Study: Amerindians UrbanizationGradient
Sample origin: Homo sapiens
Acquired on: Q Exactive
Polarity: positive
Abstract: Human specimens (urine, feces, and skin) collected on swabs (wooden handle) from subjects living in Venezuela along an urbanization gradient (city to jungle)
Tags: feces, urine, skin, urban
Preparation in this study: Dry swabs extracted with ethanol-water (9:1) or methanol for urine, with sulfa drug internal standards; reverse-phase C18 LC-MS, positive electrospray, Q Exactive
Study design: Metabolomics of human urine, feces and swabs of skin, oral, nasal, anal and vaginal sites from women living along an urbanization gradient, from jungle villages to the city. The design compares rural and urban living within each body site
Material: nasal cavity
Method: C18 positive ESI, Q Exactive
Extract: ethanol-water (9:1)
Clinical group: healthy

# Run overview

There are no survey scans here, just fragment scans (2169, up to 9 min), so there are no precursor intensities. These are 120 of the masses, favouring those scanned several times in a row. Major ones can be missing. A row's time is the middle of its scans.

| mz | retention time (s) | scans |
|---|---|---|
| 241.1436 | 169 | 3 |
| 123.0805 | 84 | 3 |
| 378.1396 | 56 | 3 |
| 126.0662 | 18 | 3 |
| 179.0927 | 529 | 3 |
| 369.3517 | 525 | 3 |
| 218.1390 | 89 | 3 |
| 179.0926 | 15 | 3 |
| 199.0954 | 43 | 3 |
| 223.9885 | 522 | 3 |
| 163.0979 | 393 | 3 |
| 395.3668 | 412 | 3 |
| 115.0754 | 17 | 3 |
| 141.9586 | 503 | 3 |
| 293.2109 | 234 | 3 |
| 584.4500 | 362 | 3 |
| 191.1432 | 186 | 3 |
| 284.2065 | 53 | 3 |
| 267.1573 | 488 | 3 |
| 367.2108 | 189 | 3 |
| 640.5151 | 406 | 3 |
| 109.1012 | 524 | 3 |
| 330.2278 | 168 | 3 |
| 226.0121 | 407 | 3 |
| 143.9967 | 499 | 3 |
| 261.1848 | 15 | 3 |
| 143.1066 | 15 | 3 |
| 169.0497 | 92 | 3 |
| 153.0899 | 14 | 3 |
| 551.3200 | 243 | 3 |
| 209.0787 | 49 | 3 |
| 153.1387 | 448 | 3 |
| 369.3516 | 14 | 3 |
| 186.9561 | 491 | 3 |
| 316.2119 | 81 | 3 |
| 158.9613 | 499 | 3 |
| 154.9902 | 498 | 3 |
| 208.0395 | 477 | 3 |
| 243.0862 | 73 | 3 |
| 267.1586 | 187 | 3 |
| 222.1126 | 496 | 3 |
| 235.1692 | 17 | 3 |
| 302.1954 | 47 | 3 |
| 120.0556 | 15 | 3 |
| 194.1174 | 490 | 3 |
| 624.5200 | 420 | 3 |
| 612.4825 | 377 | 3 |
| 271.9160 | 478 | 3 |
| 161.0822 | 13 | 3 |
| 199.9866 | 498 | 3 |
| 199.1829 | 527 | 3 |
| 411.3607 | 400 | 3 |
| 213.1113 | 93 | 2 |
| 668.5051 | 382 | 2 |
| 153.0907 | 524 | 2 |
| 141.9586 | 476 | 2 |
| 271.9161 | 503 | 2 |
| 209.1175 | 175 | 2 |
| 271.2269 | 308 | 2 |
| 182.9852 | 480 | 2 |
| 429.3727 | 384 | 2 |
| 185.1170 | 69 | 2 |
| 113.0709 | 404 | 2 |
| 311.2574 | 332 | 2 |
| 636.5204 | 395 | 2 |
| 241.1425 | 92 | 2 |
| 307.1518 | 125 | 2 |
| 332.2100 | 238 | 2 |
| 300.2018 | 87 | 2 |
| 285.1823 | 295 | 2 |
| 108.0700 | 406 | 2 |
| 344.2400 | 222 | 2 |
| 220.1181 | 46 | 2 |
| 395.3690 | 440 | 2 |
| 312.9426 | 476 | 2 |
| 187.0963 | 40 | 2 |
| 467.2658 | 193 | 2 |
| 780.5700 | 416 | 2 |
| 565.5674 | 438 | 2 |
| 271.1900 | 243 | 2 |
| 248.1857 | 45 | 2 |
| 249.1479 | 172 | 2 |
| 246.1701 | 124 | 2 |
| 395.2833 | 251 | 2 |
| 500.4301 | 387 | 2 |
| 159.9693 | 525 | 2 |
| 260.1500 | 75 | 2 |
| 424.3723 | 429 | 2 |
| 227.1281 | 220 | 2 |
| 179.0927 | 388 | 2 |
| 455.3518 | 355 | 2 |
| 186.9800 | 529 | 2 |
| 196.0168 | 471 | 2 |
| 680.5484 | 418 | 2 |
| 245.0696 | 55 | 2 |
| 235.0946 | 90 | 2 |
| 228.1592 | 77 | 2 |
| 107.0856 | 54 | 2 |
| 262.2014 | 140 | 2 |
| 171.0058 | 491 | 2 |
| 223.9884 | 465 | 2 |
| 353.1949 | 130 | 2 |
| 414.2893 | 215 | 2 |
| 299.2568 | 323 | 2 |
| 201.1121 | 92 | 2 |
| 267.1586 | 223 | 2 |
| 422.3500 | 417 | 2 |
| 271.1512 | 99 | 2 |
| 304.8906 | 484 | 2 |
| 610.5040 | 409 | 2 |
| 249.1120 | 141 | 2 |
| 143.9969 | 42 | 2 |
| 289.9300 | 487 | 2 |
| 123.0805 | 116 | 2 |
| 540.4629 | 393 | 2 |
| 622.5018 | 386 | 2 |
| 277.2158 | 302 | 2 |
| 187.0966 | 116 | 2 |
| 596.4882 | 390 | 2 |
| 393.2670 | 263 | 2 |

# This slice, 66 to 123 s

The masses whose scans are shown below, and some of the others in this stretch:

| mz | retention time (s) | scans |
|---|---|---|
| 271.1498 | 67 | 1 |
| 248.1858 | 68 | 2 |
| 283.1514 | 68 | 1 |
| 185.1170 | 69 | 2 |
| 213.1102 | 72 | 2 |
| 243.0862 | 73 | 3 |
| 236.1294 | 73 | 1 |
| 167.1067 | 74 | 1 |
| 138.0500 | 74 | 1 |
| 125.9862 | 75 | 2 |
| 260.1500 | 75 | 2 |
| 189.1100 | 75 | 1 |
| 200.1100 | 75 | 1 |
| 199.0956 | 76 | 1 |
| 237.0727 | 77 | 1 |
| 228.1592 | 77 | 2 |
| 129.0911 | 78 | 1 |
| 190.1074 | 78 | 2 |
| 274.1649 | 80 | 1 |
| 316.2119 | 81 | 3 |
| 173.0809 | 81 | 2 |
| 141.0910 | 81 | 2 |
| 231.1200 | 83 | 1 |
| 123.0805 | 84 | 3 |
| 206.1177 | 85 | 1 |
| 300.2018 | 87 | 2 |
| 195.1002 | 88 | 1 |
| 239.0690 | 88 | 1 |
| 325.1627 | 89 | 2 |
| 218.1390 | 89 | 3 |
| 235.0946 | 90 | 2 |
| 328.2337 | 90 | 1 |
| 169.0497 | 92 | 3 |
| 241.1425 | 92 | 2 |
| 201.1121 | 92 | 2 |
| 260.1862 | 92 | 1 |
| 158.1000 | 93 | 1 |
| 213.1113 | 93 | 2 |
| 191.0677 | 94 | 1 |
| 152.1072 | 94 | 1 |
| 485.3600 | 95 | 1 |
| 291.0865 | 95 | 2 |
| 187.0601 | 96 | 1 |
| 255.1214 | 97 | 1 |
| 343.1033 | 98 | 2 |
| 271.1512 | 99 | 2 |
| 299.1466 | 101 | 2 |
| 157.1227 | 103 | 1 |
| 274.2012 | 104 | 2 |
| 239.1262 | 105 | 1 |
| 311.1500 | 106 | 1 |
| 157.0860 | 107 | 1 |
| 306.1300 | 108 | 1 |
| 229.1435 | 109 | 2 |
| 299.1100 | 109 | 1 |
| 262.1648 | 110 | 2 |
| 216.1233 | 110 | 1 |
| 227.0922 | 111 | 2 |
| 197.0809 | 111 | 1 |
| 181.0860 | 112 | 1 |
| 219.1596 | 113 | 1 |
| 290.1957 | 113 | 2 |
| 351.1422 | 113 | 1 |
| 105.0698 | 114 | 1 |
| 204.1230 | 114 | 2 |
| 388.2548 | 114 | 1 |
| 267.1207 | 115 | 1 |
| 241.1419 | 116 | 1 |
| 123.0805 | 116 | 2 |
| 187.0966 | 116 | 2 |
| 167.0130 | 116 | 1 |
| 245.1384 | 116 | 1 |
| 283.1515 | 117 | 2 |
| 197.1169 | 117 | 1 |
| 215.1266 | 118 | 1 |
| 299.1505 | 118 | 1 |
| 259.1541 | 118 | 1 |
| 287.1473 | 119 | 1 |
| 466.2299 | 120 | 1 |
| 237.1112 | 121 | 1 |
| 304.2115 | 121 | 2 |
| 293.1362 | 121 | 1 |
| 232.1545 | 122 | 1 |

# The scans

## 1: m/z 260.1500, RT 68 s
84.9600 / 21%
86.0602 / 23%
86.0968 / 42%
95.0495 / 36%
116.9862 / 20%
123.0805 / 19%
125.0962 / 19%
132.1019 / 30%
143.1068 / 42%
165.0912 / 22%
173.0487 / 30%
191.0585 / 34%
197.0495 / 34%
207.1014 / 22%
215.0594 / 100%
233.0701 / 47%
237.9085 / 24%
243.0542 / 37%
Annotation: Ion formula probably C12H22NO5+. This scan alone may not settle the call. Some main peaks are unassigned, so the spectrum may be mixed.

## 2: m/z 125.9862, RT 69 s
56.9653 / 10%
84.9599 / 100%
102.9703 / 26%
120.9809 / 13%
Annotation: Probably not a sample metabolite as such: calcium adduct ion, CaC3H4NO2+. (p = 0.65)

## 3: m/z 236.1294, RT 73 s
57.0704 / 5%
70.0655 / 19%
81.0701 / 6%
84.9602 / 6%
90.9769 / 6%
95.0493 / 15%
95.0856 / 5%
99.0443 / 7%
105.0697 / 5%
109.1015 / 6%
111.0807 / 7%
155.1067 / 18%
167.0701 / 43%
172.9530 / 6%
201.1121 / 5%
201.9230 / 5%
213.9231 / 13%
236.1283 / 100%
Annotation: Ion formula probably C13H18NO3+. This scan alone may not settle the call. (p = 0.82).
Assigned peaks: 57.0704 C4H9+; 70.0655 C4H8N+; 81.0701 C6H9+; 95.0493 C6H7O+; 95.0856 C7H11+; 99.0443 C5H7O2+; 105.0697 C8H9+; 109.1015 C8H13+; 111.0807 C7H11O+; 155.1067 C9H15O2+ (C4H3NO lost); 167.0701 C9H11O3+ (C4H7N lost); 236.1283 precursor

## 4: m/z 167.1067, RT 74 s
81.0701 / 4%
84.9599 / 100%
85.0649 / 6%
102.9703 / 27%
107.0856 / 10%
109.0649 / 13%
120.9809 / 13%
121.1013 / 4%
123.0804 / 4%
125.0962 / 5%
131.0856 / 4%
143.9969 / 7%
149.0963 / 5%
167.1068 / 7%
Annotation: Ion C10H15O2+, likely [M+H]+ of C10H14O2; structure open. Some main peaks are unassigned, so the spectrum may be mixed.

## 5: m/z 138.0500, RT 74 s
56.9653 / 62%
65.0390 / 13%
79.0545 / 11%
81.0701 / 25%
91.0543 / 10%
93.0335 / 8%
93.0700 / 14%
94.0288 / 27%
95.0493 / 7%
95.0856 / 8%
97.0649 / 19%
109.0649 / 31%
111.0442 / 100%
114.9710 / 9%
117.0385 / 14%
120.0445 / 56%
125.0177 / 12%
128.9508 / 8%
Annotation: Low-mass fragments fit 93.0700 C7H9+, 91.0543 C7H7+, 79.0545 C6H7+, 65.0390 C5H5+.

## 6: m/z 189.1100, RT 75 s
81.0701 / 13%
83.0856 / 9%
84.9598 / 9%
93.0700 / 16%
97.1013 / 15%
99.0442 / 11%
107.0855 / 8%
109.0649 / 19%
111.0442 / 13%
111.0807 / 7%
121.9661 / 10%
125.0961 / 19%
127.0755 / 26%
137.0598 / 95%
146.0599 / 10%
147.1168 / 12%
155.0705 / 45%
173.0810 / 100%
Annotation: Ion C9H17O4+, likely [M+H]+ of C9H16O4; structure open. (p = 0.75).
Assigned peaks: 81.0701 C6H9+; 83.0856 C6H11+; 93.0700 C7H9+; 97.1013 C7H13+ (C2H4O4 lost); 99.0442 C5H7O2+ (C4H10O2 lost); 107.0855 C8H11+; 109.0649 C7H9O+; 111.0442 C6H7O2+; 111.0807 C7H11O+ (C2H6O3 lost); 127.0755 C7H11O2+ (C2H6O2 lost); 137.0598 C8H9O2+; 155.0705 C8H11O3+; 173.0810 C8H13O4+ (CH4 lost)

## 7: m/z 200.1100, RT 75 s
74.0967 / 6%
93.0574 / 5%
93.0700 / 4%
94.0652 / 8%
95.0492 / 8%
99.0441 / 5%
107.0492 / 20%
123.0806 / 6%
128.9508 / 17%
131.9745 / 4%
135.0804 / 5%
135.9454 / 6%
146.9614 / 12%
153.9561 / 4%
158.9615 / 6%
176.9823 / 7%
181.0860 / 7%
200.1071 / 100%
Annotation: Low-mass fragments fit 94.0652 C6H8N+, 93.0700 C7H9+, 74.0967 C4H12N+.

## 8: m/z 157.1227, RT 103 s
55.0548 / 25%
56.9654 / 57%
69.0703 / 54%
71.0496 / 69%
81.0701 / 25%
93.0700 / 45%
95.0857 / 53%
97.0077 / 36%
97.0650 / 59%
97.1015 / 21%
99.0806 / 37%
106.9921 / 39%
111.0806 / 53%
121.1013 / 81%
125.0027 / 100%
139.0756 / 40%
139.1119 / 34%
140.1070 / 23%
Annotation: Ion C9H17O2+, likely [M+H]+ of C9H16O2; structure open. (p = 0.94).
Assigned peaks: 55.0548 C4H7+; 69.0703 C5H9+ (C4H8O2 lost); 71.0496 C4H7O+ (C5H10O lost); 81.0701 C6H9+ (C3H8O2 lost); 93.0700 C7H9+; 95.0857 C7H11+ (C2H6O2 lost); 97.0650 C6H9O+ (C3H8O lost); 97.1015 C7H13+ (C2H4O2 lost); 99.0806 C6H11O+ (C3H6O lost); 111.0806 C7H11O+ (C2H6O lost); 139.1119 C9H15O+ (H2O lost)

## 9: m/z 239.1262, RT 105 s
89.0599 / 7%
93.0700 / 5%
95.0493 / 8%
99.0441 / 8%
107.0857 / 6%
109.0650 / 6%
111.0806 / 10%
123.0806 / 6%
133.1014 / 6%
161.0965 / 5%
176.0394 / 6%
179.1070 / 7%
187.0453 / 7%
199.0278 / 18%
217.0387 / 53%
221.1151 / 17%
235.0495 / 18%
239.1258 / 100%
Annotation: Mass differences fit H2O to 221.1151. Low-mass fragments fit 107.0857 C8H11+, 93.0700 C7H9+, 89.0599 C4H9O2+.

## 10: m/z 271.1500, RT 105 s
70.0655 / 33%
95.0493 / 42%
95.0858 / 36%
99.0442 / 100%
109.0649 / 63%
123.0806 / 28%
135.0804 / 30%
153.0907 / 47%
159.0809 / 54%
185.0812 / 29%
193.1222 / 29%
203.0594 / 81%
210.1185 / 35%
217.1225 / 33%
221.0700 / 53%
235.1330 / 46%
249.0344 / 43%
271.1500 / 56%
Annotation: Low-mass fragments fit 95.0858 C7H11+, 70.0655 C4H8N+. Often a marker: 70.0655 (proline immonium); isomers are possible.

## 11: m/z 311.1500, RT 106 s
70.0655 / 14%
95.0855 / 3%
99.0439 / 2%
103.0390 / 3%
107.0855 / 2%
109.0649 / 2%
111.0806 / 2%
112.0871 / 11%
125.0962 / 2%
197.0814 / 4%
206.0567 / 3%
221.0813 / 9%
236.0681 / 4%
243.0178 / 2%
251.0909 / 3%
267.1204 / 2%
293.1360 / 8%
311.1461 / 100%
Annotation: Candidate ion formulas, none certain: C17H19N4O2+, score 0.54. Top candidate: [M+H]+ of C17H18N4O2. Assuming C17H19N4O2+: assigned product ions: 221.0813 C13H9N4+, 197.0814 C11H9N4+, 112.0871 C5H10N3+, 111.0806 C7H11O+, 109.0649 C7H9O+, 107.0855 C8H11+, 99.0439 C5H7O2+, 95.0855 C7H11+, 70.0655 C4H8N+.

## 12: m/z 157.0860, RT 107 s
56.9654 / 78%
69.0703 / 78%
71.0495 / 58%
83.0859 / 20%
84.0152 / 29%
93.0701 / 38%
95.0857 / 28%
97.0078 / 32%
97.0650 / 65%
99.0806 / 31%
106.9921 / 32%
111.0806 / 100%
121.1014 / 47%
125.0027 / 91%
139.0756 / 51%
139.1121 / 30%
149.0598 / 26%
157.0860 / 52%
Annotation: Ion C8H13O3+, likely [M+H]+ of C8H12O3; structure open. (p = 0.90).
Assigned peaks: 69.0703 C5H9+ (C3H4O3 lost); 71.0495 C4H7O+ (C4H6O2 lost); 83.0859 C6H11+ (C2H2O3 lost); 93.0701 C7H9+ (CH2O2 + H2O lost); 95.0857 C7H11+ (CH2O3 lost); 97.0650 C6H9O+ (C2H4O2 lost); 99.0806 C6H11O+ (C2H2O2 lost); 111.0806 C7H11O+ (CH2O2 lost); 139.0756 C8H11O2+ (H2O lost); 157.0860 precursor

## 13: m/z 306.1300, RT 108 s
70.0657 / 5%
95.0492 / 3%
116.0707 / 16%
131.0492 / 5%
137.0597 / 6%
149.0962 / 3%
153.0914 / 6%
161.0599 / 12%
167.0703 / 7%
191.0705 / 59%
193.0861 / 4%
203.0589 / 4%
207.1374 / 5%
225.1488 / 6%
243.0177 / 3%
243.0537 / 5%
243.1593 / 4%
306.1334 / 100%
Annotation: Low-mass fragments fit 116.0707 C5H10NO2+, 70.0657 C4H8N+.

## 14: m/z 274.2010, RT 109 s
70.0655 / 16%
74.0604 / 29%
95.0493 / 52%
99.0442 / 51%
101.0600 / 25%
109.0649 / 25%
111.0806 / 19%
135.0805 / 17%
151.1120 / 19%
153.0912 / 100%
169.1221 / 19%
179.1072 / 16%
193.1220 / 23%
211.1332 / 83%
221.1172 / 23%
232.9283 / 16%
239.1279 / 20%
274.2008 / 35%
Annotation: Ion formula C14H28NO4+; adduct and structure open. This scan alone may not settle the call. (p = 0.95).
Assigned peaks: 95.0493 C6H7O+; 99.0442 C5H7O2+; 101.0600 C5H9O2+; 109.0649 C7H9O+; 111.0806 C7H11O+; 135.0805 C9H11O+; 169.1221 C10H17O2+; 179.1072 C11H15O2+; 193.1220 C12H17O2+; 211.1332 C12H19O3+; 274.2008 precursor

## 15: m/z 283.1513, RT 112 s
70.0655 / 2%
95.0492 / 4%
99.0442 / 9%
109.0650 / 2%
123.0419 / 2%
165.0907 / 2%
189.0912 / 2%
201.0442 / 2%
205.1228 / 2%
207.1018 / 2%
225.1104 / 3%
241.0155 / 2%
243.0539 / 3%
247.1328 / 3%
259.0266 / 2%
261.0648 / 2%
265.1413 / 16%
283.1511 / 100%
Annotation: Mass differences fit H2O to 265.1413. Low-mass fragments fit 70.0655 C4H8N+.

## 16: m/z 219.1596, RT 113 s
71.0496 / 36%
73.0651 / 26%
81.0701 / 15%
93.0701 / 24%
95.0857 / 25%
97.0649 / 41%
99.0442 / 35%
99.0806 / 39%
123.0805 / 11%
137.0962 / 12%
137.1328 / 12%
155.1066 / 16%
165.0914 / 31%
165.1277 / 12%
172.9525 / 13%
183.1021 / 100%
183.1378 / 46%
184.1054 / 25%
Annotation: Ion C11H23O4+, likely [M+H]+ of C11H22O4; structure open. (p = 0.95).
Assigned peaks: 71.0496 C4H7O+; 73.0651 C4H9O+; 81.0701 C6H9+; 93.0701 C7H9+; 95.0857 C7H11+; 97.0649 C6H9O+; 99.0442 C5H7O2+; 99.0806 C6H11O+; 137.0962 C9H13O+; 137.1328 C10H17+; 155.1066 C9H15O2+; 165.1277 C11H17O+ (3 H2O lost); 183.1378 C11H19O2+ (2 H2O lost)

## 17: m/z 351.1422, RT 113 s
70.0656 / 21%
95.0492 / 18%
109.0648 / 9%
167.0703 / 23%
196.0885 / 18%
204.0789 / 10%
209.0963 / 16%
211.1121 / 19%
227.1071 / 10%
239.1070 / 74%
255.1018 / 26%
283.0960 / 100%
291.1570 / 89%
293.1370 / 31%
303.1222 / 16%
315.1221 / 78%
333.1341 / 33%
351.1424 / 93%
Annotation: Mass differences fit 2 H2O to 315.1221. Low-mass fragments fit 70.0656 C4H8N+. Often a marker: 70.0656 (proline immonium); isomers are possible. Candidate ion formulas, none certain: C17H20N4NaO3+, score 0.10.

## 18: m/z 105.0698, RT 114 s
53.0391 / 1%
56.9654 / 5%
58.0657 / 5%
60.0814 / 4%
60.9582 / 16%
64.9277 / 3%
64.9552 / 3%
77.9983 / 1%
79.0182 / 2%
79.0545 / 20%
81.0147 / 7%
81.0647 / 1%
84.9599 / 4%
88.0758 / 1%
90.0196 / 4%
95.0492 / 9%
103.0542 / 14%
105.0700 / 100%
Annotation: Ion formula C8H9+; adduct and structure open.

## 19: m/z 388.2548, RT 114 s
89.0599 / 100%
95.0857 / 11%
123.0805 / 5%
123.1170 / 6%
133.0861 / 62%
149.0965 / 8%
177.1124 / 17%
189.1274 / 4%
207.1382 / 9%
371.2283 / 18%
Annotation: Likely Octaethylene glycol, OCCOCCOCCOCCOCCOCCOCCOCCO (C16H34O9, [M+NH4]+). (p = 0.73). Likely class: Organooxygen compounds.
Ranked candidates for C16H34O9 [M+NH4]+: Octaethylene glycol, OCCOCCOCCOCCOCCOCCOCCOCCO, p=0.73; something else, p=0.27
Assigned peaks: 89.0599 C4H9O2+; 95.0857 C7H11+; 123.1170 C9H15+; 149.0965 C10H13O+; 177.1124 C8H17O4+; 189.1274 C13H17O+; 207.1382 C13H19O2+; 371.2283 C16H35O9+ (NH3 lost)

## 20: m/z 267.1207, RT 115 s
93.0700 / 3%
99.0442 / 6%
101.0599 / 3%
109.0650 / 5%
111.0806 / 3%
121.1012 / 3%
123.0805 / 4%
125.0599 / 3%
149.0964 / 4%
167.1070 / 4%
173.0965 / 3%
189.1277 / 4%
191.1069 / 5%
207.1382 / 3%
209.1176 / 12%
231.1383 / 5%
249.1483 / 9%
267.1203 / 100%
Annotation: Ion C12H20NaO5+, likely [M+Na]+ of C12H20O5; structure open. (p = 0.87).
Assigned peaks: 93.0700 C7H9+; 99.0442 C5H7O2+; 101.0599 C5H9O2+; 109.0650 C7H9O+; 111.0806 C7H11O+; 125.0599 C7H9O2+; 149.0964 C10H13O+; 167.1070 C10H15O2+; 173.0965 C12H13O+; 191.1069 C12H15O2+; 209.1176 C12H17O3+; 267.1203 precursor

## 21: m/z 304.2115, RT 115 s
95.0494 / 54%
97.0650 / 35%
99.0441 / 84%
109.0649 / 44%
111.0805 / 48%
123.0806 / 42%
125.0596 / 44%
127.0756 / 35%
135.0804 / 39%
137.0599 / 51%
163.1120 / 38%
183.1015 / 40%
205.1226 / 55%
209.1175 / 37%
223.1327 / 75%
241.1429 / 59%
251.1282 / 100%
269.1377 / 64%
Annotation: Ion formula probably C15H30NO5+. This scan alone may not settle the call. (p = 0.87).
Assigned peaks: 95.0494 C6H7O+; 97.0650 C6H9O+; 99.0441 C5H7O2+; 109.0649 C7H9O+; 111.0805 C7H11O+; 125.0596 C7H9O2+; 127.0756 C7H11O2+; 135.0804 C9H11O+; 137.0599 C8H9O2+; 163.1120 C11H15O+; 205.1226 C13H17O2+; 209.1175 C12H17O3+; 223.1327 C13H19O3+; 241.1429 C13H21O4+

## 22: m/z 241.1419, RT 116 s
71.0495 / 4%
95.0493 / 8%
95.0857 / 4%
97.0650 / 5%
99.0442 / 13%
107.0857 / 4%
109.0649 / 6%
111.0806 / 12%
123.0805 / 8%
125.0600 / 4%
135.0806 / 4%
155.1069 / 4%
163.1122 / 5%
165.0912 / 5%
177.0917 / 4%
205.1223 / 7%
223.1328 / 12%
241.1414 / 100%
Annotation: Elutes with scan 16, and the two masses fit one molecule, C11H22O4, as [M+H]+ there and [M+Na]+ here. The ion is then C11H22NaO4+.
Assigned peaks: 71.0495 C4H7O+; 95.0493 C6H7O+; 95.0857 C7H11+; 97.0650 C6H9O+; 99.0442 C5H7O2+; 107.0857 C8H11+; 109.0649 C7H9O+; 111.0806 C7H11O+; 125.0600 C7H9O2+; 135.0806 C9H11O+; 155.1069 C9H15O2+; 163.1122 C11H15O+; 241.1414 precursor

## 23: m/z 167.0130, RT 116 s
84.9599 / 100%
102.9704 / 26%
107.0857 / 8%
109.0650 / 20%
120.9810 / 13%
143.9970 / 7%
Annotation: Likely inorganic or metal-containing ion. (p = 0.80)

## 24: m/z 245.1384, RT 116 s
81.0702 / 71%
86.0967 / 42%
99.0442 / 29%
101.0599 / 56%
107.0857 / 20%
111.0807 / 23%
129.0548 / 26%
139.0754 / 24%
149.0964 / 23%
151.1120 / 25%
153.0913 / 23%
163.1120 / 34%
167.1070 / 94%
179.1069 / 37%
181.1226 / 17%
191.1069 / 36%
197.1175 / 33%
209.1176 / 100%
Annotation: Appears at about the same time as scan 20, and the two masses fit one molecule, C12H20O5, as [M+Na]+ there and [M+H]+ here. Going by this scan only: Mass differences fit 2 H2O to 209.1176, 3 H2O to 191.1069, CH2O2 + H2O to 181.1226. Low-mass fragments fit 107.0857 C8H11+, 86.0967 C5H12N+, 81.0702 C6H9+. Often a marker: 86.0967 (leucine or isoleucine immonium); isomers are possible.

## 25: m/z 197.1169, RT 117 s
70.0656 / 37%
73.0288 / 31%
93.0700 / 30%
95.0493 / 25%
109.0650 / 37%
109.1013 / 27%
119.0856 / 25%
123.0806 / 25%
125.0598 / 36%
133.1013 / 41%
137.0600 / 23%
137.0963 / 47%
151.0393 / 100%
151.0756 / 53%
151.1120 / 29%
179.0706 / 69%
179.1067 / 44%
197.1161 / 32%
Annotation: Mass differences fit H2O to 179.1067, CH2O2 to 151.1120, C2H6O to 151.0756, C2H4O2 to 137.0963. Low-mass fragments fit 119.0856 C9H11+, 109.1013 C8H13+, 93.0700 C7H9+, 73.0288 C3H5O2+.

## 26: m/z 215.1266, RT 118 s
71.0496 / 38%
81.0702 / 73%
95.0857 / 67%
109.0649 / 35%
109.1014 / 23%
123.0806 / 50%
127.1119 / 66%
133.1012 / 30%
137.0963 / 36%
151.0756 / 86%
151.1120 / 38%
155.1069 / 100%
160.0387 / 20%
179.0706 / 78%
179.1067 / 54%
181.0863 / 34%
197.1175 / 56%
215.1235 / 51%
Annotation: Mass differences fit 2 H2O to 179.1067. Low-mass fragments fit 109.1014 C8H13+, 95.0857 C7H11+, 81.0702 C6H9+.

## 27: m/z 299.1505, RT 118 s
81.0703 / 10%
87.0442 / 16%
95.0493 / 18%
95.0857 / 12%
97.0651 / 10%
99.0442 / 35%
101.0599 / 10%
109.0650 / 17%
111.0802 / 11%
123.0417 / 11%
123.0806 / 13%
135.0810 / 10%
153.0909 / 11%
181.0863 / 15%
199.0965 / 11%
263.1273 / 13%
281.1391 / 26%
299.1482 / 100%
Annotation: Mass differences fit H2O to 281.1391. Low-mass fragments fit 95.0857 C7H11+, 87.0442 C4H7O2+, 81.0703 C6H9+. Candidate ion formulas, none certain: C16H19N4O2+, score 0.43.

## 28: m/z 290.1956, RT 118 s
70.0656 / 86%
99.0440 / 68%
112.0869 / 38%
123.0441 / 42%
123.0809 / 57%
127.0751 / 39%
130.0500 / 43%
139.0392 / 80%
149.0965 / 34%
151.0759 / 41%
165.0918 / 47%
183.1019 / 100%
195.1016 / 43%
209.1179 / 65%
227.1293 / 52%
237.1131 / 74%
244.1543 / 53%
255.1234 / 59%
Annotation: Mass differences fit C2H6O to 244.1543. Low-mass fragments fit 130.0500 C5H8NO3+, 70.0656 C4H8N+. Often a marker: 70.0656 (proline immonium); isomers are possible.

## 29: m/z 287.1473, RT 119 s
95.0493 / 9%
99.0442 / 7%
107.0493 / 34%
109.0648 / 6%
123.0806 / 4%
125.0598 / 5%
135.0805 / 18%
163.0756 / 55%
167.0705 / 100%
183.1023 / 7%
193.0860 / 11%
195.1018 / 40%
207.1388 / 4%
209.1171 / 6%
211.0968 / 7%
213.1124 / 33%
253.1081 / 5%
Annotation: Ion C14H23O6+, likely [M+H]+ of C14H22O6; structure open. (p = 0.84).
Ranked candidates for C14H22O6 [M+H]+: COc1cc(CCCO)cc(OC)c1OC(CO)CO, p=0.13; something else, p=0.87
Assigned peaks: 95.0493 C6H7O+; 99.0442 C5H7O2+; 107.0493 C7H7O+; 109.0648 C7H9O+; 125.0598 C7H9O2+; 135.0805 C9H11O+; 167.0705 C9H11O3+; 183.1023 C10H15O3+; 193.0860 C11H13O3+; 195.1018 C11H15O3+ (C3H8O3 lost); 207.1388 C13H19O2+ (CH4O4 lost); 209.1171 C12H17O3+ (C2H6O3 lost); 211.0968 C11H15O4+ (C3H8O2 lost); 213.1124 C11H17O4+ (C3H6O2 lost); 253.1081 C13H17O5+

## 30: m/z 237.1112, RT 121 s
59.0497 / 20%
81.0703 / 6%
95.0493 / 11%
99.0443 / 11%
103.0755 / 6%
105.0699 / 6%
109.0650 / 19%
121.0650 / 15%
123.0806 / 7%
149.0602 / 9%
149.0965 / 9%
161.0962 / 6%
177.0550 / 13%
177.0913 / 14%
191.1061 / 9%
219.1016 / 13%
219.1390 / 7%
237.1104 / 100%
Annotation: Ion formula C13H17O4+; adduct and structure open. This scan alone may not settle the call. (p = 0.96).
Assigned peaks: 59.0497 C3H7O+; 81.0703 C6H9+; 95.0493 C6H7O+; 99.0443 C5H7O2+; 103.0755 C5H11O2+; 105.0699 C8H9+; 109.0650 C7H9O+; 121.0650 C8H9O+; 149.0602 C9H9O2+ (C4H8O2 lost); 149.0965 C10H13O+ (C3H4O3 lost); 161.0962 C11H13O+ (C2H4O3 lost); 177.0550 C10H9O3+ (C3H8O lost); 177.0913 C11H13O2+ (C2H4O2 lost); 191.1061 C12H15O2+ (CH2O2 lost); 219.1016 C13H15O3+ (H2O lost); 237.1104 precursor

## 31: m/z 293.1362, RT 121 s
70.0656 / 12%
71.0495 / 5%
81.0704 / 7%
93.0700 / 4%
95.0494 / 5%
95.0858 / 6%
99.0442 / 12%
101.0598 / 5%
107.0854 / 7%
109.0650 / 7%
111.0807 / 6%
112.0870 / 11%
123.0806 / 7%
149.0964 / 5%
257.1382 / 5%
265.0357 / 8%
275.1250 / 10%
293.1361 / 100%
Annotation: Mass differences fit H2O to 275.1250. Low-mass fragments fit 107.0854 C8H11+, 95.0858 C7H11+, 93.0700 C7H9+, 81.0704 C6H9+, 70.0656 C4H8N+. Often a marker: 70.0656 (proline immonium); isomers are possible.

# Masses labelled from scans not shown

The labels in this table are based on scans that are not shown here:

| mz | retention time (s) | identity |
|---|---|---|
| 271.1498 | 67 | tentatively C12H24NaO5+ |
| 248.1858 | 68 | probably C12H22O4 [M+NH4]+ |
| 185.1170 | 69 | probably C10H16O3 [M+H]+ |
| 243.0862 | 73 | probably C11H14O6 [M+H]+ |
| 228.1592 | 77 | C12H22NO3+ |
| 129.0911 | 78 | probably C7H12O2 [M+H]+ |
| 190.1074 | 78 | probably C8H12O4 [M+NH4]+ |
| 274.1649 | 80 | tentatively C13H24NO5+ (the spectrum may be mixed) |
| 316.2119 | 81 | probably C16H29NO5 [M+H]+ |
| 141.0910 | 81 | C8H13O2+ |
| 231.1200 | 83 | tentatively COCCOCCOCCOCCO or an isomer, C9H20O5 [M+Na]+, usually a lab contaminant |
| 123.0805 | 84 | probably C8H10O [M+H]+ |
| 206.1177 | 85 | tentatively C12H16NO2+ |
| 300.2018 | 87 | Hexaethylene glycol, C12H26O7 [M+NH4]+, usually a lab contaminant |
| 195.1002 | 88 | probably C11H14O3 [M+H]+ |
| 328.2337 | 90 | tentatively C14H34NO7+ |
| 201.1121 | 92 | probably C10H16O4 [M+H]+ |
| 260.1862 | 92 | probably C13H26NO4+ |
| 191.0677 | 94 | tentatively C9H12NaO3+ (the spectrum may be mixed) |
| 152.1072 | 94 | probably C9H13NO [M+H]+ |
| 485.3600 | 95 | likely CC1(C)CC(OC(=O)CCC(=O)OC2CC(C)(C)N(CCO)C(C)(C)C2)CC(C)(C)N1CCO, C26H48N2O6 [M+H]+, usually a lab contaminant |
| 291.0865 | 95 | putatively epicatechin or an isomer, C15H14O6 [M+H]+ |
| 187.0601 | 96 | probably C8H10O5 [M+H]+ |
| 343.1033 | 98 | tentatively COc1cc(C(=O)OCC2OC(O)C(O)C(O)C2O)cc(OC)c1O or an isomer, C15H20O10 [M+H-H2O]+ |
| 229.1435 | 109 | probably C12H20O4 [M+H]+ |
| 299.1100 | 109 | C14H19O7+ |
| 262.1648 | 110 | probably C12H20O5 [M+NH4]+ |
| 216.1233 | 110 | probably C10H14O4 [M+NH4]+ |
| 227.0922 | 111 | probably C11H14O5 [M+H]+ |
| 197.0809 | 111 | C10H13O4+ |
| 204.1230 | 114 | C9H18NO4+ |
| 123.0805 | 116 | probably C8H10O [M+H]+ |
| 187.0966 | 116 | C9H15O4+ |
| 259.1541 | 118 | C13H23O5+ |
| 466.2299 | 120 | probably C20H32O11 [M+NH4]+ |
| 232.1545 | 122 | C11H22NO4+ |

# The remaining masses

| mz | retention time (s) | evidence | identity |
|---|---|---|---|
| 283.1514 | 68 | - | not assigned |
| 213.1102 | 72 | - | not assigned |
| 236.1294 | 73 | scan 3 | tentatively C13H18NO3+ |
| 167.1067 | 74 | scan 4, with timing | probably [M+H-H2O]+ of the molecule that gives 185.1170 (C10H16O3) |
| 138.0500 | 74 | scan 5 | not assigned |
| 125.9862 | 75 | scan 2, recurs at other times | probably a calcium adduct ion (perhaps background, or a peak's tail) |
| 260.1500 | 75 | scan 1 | tentatively C12H22NO5+ (the spectrum may be mixed) |
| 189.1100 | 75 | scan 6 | probably C9H16O4 [M+H]+ |
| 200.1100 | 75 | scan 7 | not assigned |
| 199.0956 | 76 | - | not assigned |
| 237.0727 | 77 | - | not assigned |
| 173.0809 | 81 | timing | probably [M+H]+ of the molecule that gives 190.1074 (C8H12O4) |
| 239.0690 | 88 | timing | probably [M+K]+ of the molecule that gives 201.1121 (C10H16O4) |
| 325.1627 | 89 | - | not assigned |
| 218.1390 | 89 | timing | probably [M+NH4]+ of the molecule that gives 201.1121 (C10H16O4) |
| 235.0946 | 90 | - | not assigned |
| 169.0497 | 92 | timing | probably [M+H-H2O]+ of the molecule that gives 187.0601 (C8H10O5) |
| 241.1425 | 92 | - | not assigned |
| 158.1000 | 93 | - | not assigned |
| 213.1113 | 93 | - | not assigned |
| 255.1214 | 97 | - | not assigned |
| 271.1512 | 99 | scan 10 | not assigned |
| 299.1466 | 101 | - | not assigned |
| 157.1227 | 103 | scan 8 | probably C9H16O2 [M+H]+ |
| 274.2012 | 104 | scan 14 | probably C14H28NO4+ |
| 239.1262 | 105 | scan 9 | not assigned |
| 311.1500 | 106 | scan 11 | not assigned |
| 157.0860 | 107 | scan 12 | probably C8H12O3 [M+H]+ |
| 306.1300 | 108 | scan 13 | not assigned |
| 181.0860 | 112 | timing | probably [M+H-H2O]+ of the molecule that gives 216.1233 (C10H14O4) |
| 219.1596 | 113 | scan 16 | probably C11H22O4 [M+H]+ |
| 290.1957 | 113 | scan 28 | not assigned |
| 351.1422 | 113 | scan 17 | not assigned |
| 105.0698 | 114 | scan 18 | probably C8H9+ |
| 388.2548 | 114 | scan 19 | likely Octaethylene glycol, C16H34O9 [M+NH4]+, usually a lab contaminant |
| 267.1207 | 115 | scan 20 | probably C12H20O5 [M+Na]+ |
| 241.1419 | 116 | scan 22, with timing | probably [M+Na]+ of the molecule that gives 219.1596 (C11H22O4) |
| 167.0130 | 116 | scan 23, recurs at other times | probably an inorganic or metal-containing ion (perhaps background, or a peak's tail) |
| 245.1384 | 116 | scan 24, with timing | probably [M+H]+ of the molecule that gives 267.1207 (C12H20O5) |
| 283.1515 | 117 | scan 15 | not assigned |
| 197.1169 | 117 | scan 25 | not assigned |
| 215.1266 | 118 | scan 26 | not assigned |
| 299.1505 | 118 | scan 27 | not assigned |
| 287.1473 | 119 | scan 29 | probably C14H22O6 [M+H]+ |
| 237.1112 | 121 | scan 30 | probably C13H17O4+ |
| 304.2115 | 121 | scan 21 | tentatively C15H30NO5+ |
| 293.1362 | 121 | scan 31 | not assigned |

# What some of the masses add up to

- At 69 s, 2 masses probably come from one molecule, C10H16O3: 185.1170 [M+H]+ and 167.1067 [M+H-H2O]+.
- At 78 s, 2 masses probably come from one molecule, C8H12O4: 190.1074 [M+NH4]+ and 173.0809 [M+H]+.
- At 92 s, 3 masses probably come from one molecule, C10H16O4: 201.1121 [M+H]+, 218.1390 [M+NH4]+ and 239.0690 [M+K]+.
- At 96 s, 2 masses probably come from one molecule, C8H10O5: 187.0601 [M+H]+ and 169.0497 [M+H-H2O]+.
- At 110 s, 2 masses probably come from one molecule, C10H14O4: 216.1233 [M+NH4]+ and 181.0860 [M+H-H2O]+.
- At 113 s, 2 masses probably come from one molecule, C11H22O4: 219.1596 [M+H]+ and 241.1419 [M+Na]+.
- At 115 s, 2 masses probably come from one molecule, C12H20O5: 267.1207 [M+Na]+ and 245.1384 [M+H]+.